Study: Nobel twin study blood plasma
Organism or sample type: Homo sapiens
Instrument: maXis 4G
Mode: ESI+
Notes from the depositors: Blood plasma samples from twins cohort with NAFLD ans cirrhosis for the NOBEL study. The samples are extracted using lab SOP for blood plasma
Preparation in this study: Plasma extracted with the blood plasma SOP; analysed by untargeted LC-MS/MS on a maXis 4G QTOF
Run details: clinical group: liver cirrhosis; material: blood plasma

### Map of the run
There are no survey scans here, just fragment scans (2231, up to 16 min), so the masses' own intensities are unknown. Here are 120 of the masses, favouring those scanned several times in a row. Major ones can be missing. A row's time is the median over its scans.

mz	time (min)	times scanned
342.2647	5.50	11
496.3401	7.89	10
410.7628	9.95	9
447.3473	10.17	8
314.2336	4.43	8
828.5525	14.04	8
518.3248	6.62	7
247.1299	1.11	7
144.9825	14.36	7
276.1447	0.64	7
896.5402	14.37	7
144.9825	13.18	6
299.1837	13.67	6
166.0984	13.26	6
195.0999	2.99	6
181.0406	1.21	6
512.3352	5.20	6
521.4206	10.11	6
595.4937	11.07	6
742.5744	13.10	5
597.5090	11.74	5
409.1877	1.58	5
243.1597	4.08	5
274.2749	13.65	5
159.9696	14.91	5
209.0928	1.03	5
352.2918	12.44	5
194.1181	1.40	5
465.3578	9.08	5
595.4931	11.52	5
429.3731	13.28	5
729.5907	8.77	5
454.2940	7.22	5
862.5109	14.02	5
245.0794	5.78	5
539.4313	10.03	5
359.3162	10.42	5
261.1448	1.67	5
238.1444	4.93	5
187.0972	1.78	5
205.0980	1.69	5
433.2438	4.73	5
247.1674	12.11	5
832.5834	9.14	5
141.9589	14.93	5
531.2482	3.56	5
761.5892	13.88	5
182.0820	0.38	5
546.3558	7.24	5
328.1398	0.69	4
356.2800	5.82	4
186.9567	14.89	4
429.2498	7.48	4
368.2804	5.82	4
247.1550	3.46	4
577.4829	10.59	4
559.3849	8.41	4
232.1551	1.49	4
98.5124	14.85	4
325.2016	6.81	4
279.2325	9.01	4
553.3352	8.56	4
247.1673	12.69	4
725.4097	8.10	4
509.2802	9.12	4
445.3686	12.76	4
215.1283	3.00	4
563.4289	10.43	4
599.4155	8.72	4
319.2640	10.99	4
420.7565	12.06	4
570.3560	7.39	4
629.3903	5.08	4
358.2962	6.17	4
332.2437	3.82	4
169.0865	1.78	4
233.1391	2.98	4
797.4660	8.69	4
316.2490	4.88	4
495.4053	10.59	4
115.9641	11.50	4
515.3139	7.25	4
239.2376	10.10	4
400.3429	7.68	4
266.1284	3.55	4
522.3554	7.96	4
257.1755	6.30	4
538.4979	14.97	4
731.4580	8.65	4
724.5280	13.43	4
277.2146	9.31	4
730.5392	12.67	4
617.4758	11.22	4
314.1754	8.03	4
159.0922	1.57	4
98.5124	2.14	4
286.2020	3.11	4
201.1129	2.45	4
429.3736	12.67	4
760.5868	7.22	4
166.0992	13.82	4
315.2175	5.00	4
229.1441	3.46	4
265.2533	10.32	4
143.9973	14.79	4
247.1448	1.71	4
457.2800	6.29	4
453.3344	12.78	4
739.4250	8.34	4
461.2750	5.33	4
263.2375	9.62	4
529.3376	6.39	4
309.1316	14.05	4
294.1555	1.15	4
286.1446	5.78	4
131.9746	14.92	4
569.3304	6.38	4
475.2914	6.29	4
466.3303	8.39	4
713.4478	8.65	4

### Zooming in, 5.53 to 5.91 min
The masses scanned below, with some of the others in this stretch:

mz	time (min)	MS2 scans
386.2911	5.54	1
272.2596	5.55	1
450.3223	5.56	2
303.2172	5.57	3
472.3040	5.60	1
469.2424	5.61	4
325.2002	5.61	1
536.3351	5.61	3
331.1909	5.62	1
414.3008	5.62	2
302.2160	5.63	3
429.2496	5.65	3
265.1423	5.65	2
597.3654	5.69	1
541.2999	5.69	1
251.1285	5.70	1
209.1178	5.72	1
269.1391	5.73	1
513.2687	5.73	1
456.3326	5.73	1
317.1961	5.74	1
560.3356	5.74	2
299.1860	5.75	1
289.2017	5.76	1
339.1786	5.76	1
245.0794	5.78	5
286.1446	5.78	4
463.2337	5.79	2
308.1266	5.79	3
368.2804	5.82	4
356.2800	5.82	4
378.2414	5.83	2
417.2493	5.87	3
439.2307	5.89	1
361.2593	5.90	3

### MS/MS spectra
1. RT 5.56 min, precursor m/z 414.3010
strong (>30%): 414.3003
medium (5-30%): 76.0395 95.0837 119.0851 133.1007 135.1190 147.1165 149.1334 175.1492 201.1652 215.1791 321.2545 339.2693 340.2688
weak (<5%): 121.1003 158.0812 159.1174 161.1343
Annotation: Ion formula C26H40NO3+; adduct and structure open. May be an in-source fragment.

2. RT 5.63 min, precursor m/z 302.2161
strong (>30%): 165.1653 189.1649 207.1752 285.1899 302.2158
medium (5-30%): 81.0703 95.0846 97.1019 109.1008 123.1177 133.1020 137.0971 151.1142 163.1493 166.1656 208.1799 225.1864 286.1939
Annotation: Ion formula C16H32NO2S+; adduct and structure open. Estimated probability 0.97. Likely class: Fatty Acyls.
Peaks:
- m/z 81.0703 C6H9+
- m/z 97.1019 C7H13+
- m/z 109.1008 C8H13+
- m/z 123.1177 C9H15+
- m/z 133.1020 C10H13+
- m/z 137.0971 C9H13O+
- m/z 163.1493 C12H19+
- m/z 189.1649 C14H21+
- m/z 207.1752 C14H23O+
- m/z 225.1864 C14H25O2+ (C2H7NS lost)
- m/z 285.1899 C16H29O2S+ (NH3 lost)
- m/z 302.2158 C16H32NO2S+ precursor

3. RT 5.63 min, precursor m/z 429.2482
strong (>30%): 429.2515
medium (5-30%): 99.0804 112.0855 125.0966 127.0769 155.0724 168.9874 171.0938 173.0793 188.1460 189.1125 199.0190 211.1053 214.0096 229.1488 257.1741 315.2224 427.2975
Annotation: By mass alone: 125.0966 C8H13O+.

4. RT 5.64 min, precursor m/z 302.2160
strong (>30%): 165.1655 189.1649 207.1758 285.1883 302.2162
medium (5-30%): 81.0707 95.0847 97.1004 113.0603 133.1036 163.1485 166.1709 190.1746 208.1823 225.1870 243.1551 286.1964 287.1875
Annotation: Ion formula C16H32NO2S+; adduct and structure open. Estimated probability 0.97.
Peaks:
- m/z 81.0707 C6H9+
- m/z 113.0603 C6H9O2+
- m/z 163.1485 C12H19+
- m/z 189.1649 C14H21+
- m/z 207.1758 C14H23O+
- m/z 285.1883 C16H29O2S+ (NH3 lost)
- m/z 302.2162 C16H32NO2S+ precursor

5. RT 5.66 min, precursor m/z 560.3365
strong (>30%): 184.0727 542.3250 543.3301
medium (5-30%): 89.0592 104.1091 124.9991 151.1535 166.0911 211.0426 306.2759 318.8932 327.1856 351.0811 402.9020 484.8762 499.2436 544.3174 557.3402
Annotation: Best ion formula, uncertain: C28H51NO8P+.

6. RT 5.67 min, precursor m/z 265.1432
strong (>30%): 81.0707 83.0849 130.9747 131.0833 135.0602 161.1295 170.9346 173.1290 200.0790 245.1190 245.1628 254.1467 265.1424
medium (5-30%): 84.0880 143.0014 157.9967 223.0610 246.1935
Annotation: By mass alone: 83.0849 C6H11+, 81.0707 C6H9+.

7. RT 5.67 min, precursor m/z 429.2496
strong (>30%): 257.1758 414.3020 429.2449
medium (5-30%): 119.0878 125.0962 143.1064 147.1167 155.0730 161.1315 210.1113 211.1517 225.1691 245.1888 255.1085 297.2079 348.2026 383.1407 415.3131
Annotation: Precursor loses C5H8O4 to 297.2079. By mass alone: 147.1167 C11H15+.

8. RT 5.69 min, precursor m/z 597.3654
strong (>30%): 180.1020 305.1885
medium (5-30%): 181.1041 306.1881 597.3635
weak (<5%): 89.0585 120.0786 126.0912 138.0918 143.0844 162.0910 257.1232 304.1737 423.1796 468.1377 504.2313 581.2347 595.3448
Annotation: Ion formula C33H49N4O6+; adduct and structure open. Estimated probability 0.97. Likely class: Tetrapyrroles and derivatives.
Peaks:
- m/z 180.1020 C10H14NO2+
- m/z 305.1885 C17H25N2O3+
- m/z 597.3635 C33H49N4O6+ precursor

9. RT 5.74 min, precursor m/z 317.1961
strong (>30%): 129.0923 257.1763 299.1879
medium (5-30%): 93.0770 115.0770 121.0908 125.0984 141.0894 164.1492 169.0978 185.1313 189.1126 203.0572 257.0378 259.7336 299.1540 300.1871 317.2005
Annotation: Precursor loses C2H4O2 to 257.1763. Formula candidates: C16H29O6+, score 0.84. If right, neutral C16H28O6, [M+H]+. Assuming C16H29O6+: assigned product ions: 299.1879 C16H27O5+, 257.1763 C14H25O4+, 189.1126 C9H17O4+, 129.0923 C7H13O2+.

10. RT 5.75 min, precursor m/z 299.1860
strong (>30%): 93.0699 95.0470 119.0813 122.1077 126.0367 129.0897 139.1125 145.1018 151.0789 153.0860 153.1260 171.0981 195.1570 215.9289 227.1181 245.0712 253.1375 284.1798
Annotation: By mass alone: 139.1125 C9H15O+, 119.0813 C4H11N2O2+, 93.0699 C7H9+.

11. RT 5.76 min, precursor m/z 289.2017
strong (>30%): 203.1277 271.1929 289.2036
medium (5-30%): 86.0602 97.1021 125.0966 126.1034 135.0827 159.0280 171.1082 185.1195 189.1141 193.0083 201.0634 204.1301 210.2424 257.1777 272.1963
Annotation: By mass alone: 125.0966 C8H13O+, 97.1021 C7H13+, 86.0602 C4H8NO+.

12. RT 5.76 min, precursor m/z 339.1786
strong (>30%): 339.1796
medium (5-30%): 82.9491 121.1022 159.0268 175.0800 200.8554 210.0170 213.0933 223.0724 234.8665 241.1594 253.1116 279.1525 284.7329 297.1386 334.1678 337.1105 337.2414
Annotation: By mass alone: 121.1022 C9H13+.

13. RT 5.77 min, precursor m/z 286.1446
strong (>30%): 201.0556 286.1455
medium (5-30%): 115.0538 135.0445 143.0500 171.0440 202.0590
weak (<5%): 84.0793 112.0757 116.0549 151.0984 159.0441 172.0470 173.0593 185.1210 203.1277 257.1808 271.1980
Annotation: Putatively Piperine (C17H19NO3, [M+H]+): O=C(C=CC=Cc1ccc2c(c1)OCO2)N1CCCCC1. Belongs to Alkaloids and derivatives.
Peaks:
- m/z 112.0757 C6H10NO+ from *C(=O)N1CCCCC1
- m/z 115.0538 C9H7+
- m/z 135.0445 C8H7O2+
- m/z 143.0500 C10H7O+
- m/z 159.0441 C10H7O2+
- m/z 171.0440 C11H7O2+
- m/z 173.0593 C11H9O2+ from *C=CC=Cc1ccc2c(c1)OCO2
- m/z 201.0556 C12H9O3+ from *C(=O)C=CC=Cc1ccc2c(c1)OCO2
- m/z 286.1455 C17H20NO3+ precursor

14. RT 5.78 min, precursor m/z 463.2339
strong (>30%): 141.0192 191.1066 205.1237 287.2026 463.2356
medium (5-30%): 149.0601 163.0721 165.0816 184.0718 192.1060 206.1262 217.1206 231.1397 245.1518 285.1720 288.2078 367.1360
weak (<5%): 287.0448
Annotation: Ion formula C25H35O8+; adduct and structure open. Estimated probability 0.97.
Peaks:
- m/z 141.0192 C6H5O4+
- m/z 149.0601 C9H9O2+
- m/z 191.1066 C12H15O2+
- m/z 205.1237 C13H17O2+
- m/z 231.1397 C15H19O2+
- m/z 285.1720 C15H25O5+
- m/z 287.2026 C19H27O2+
- m/z 463.2356 C25H35O8+ precursor

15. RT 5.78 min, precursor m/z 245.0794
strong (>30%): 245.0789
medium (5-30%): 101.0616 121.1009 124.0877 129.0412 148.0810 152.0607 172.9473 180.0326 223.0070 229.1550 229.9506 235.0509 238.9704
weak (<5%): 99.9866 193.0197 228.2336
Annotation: Best ion formula, uncertain: C12H14NaO4+. This scan alone may not settle the call.

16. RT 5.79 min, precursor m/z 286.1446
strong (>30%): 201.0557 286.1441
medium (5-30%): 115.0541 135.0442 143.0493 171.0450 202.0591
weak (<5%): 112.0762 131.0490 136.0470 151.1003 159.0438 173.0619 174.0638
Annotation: Piperine, C17H19NO3, [M+H]+, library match (level 2). SMILES O=C(C=CC=Cc1ccc2c(c1)OCO2)N1CCCCC1. (Alkaloids and derivatives).
Peaks:
- m/z 112.0762 C6H10NO+ from *C(=O)N1CCCCC1
- m/z 115.0541 C9H7+
- m/z 135.0442 C8H7O2+
- m/z 143.0493 C10H7O+
- m/z 159.0438 C10H7O2+
- m/z 171.0450 C11H7O2+
- m/z 201.0557 C12H9O3+ from *C(=O)C=CC=Cc1ccc2c(c1)OCO2
- m/z 286.1441 C17H20NO3+ precursor

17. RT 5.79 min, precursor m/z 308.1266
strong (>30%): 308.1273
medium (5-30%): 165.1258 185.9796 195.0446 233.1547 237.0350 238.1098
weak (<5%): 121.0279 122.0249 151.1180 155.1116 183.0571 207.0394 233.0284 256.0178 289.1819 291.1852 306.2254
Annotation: Elutes with scan 13, and together they fit one molecule, C17H19NO3, as [M+H]+ there and [M+Na]+ here. The ion is then C17H19NNaO3+.

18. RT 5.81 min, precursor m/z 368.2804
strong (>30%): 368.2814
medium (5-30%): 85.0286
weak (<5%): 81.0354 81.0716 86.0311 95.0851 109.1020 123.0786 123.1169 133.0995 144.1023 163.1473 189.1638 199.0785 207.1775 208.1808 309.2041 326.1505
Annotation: Ion formula C21H38NO4+; adduct and structure open. Estimated probability 1.00. Likely class: Fatty Acyls.
Peaks:
- m/z 85.0286 C4H5O2+
- m/z 95.0851 C7H11+
- m/z 109.1020 C8H13+
- m/z 123.1169 C9H15+
- m/z 144.1023 C7H14NO2+
- m/z 189.1638 C14H21+
- m/z 368.2814 C21H38NO4+ precursor

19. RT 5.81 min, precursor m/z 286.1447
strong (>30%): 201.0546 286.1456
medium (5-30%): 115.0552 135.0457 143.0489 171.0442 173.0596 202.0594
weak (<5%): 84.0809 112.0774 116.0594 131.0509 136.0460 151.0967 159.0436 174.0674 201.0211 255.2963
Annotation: Putatively Piperine (C17H19NO3, [M+H]+): O=C(C=CC=Cc1ccc2c(c1)OCO2)N1CCCCC1. Class: Alkaloids and derivatives.
Peaks:
- m/z 84.0809 C5H10N+ tetrahydropyridinium (piperidine type)
- m/z 115.0552 C9H7+
- m/z 143.0489 C10H7O+
- m/z 159.0436 C10H7O2+
- m/z 171.0442 C11H7O2+
- m/z 173.0596 C11H9O2+ from *C=CC=Cc1ccc2c(c1)OCO2
- m/z 201.0546 C12H9O3+ from *C(=O)C=CC=Cc1ccc2c(c1)OCO2
- m/z 286.1456 C17H20NO3+ precursor

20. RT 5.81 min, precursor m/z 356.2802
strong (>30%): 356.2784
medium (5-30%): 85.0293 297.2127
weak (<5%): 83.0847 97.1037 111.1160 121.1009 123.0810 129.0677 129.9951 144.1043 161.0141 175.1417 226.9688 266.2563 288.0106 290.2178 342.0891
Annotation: Ion formula C20H38NO4+; adduct and structure open.

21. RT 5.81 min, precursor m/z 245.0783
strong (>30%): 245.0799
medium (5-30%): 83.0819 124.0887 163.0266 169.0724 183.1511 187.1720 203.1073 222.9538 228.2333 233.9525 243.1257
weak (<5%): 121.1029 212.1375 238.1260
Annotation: Best ion formula, uncertain: C12H14NaO4+. This scan alone may not settle the call.

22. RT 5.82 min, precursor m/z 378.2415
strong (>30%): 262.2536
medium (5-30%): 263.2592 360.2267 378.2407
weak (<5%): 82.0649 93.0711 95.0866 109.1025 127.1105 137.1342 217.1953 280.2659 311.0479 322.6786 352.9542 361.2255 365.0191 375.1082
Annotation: Ion formula C18H37NO5P+; adduct and structure open. Some main peaks are unassigned, so the spectrum may be mixed.

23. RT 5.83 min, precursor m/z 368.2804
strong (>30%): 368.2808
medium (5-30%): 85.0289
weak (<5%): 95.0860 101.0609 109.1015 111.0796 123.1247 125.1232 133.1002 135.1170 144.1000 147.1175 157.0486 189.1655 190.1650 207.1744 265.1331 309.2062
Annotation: Ion formula C21H38NO4+; adduct and structure open. Estimated probability 0.97. Likely class: Fatty Acyls.
Peaks:
- m/z 85.0289 C4H5O2+
- m/z 95.0860 C7H11+
- m/z 101.0609 C5H9O2+
- m/z 109.1015 C8H13+
- m/z 135.1170 C10H15+
- m/z 147.1175 C11H15+
- m/z 189.1655 C14H21+
- m/z 207.1744 C14H23O+
- m/z 309.2062 C18H29O4+ (C3H9N lost)
- m/z 368.2808 C21H38NO4+ precursor

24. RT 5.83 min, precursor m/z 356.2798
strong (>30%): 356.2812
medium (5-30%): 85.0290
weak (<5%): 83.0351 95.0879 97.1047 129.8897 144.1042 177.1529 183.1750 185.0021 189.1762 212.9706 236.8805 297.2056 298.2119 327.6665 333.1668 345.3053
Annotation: Ion formula C20H38NO4+; adduct and structure open. Estimated probability 0.98. Likely class: Fatty Acyls.
Peaks:
- m/z 85.0290 C4H5O2+
- m/z 183.1750 C12H23O+
- m/z 297.2056 C17H29O4+ (C3H9N lost)
- m/z 356.2812 C20H38NO4+ precursor

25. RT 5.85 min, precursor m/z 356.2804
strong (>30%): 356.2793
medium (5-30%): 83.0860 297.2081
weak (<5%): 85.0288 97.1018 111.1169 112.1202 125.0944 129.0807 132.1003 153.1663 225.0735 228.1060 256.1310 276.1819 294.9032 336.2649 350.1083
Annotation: Best ion formula, uncertain: C20H38NO4+.

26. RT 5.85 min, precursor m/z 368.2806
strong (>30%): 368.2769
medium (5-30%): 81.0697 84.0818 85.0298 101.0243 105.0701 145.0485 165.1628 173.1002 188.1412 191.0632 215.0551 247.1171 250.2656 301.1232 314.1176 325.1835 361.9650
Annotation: By mass alone: 105.0701 C8H9+, 101.0243 C4H5O3+, 84.0818 C5H10N+, 81.0697 C6H9+.

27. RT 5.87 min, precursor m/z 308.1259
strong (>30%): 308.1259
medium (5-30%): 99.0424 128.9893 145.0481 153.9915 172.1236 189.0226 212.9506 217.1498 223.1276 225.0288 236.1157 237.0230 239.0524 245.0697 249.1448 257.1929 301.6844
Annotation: Elutes with scan 13, and together they fit one molecule, C17H19NO3, as [M+H]+ there and [M+Na]+ here. So this ion is probably C17H19NNaO3+.

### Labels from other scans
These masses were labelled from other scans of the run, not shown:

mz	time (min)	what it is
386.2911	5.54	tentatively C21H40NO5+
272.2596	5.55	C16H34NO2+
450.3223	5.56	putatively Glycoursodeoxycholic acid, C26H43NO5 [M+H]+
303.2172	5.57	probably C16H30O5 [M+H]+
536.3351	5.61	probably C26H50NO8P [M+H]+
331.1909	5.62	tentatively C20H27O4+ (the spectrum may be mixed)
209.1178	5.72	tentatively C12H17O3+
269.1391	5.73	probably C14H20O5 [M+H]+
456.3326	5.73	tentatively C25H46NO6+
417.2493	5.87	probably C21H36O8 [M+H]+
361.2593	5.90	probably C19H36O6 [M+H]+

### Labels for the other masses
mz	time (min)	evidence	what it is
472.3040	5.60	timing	probably [M+Na]+ of the molecule that gives 450.3223 (putatively Glycoursodeoxycholic acid)
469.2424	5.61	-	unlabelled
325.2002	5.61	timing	probably [M+Na]+ of the molecule that gives 303.2172 (C16H30O5)
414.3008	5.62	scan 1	probably C26H40NO3+
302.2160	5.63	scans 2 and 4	C16H32NO2S+
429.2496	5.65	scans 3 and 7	unlabelled
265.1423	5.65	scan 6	unlabelled
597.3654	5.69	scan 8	C33H49N4O6+
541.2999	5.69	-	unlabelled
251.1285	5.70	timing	probably [M+H-H2O]+ of the molecule that gives 269.1391 (C14H20O5)
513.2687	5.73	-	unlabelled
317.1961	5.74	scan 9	unlabelled
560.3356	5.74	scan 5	tentatively C28H51NO8P+
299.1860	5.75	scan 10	unlabelled
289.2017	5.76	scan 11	unlabelled
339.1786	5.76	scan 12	unlabelled
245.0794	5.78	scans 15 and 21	tentatively C12H14NaO4+
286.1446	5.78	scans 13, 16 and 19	putatively Piperine, C17H19NO3 [M+H]+
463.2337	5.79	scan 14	C25H35O8+
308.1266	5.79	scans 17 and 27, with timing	probably [M+Na]+ of the molecule that gives 286.1446 (putatively Piperine)
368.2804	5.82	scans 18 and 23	C21H38NO4+
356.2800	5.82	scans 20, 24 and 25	probably C20H38NO4+
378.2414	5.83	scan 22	probably C18H37NO5P+ (the spectrum may be mixed)
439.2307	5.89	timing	probably [M+Na]+ of the molecule that gives 417.2493 (C21H36O8)

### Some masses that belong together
- At 5.56 min, 2 masses probably come from one molecule, putatively Glycoursodeoxycholic acid (C26H43NO5): 450.3223 [M+H]+ and 472.3040 [M+Na]+.
- At 5.57 min, 2 masses probably come from one molecule, C16H30O5: 303.2172 [M+H]+ and 325.2002 [M+Na]+.
- At 5.73 min, 2 masses probably come from one molecule, C14H20O5: 269.1391 [M+H]+ and 251.1285 [M+H-H2O]+.
- At 5.78 min, 2 masses probably come from one molecule, putatively Piperine (C17H19NO3): 286.1446 [M+H]+ and 308.1266 [M+Na]+.
- At 5.87 min, 2 masses probably come from one molecule, C21H36O8: 417.2493 [M+H]+ and 439.2307 [M+Na]+.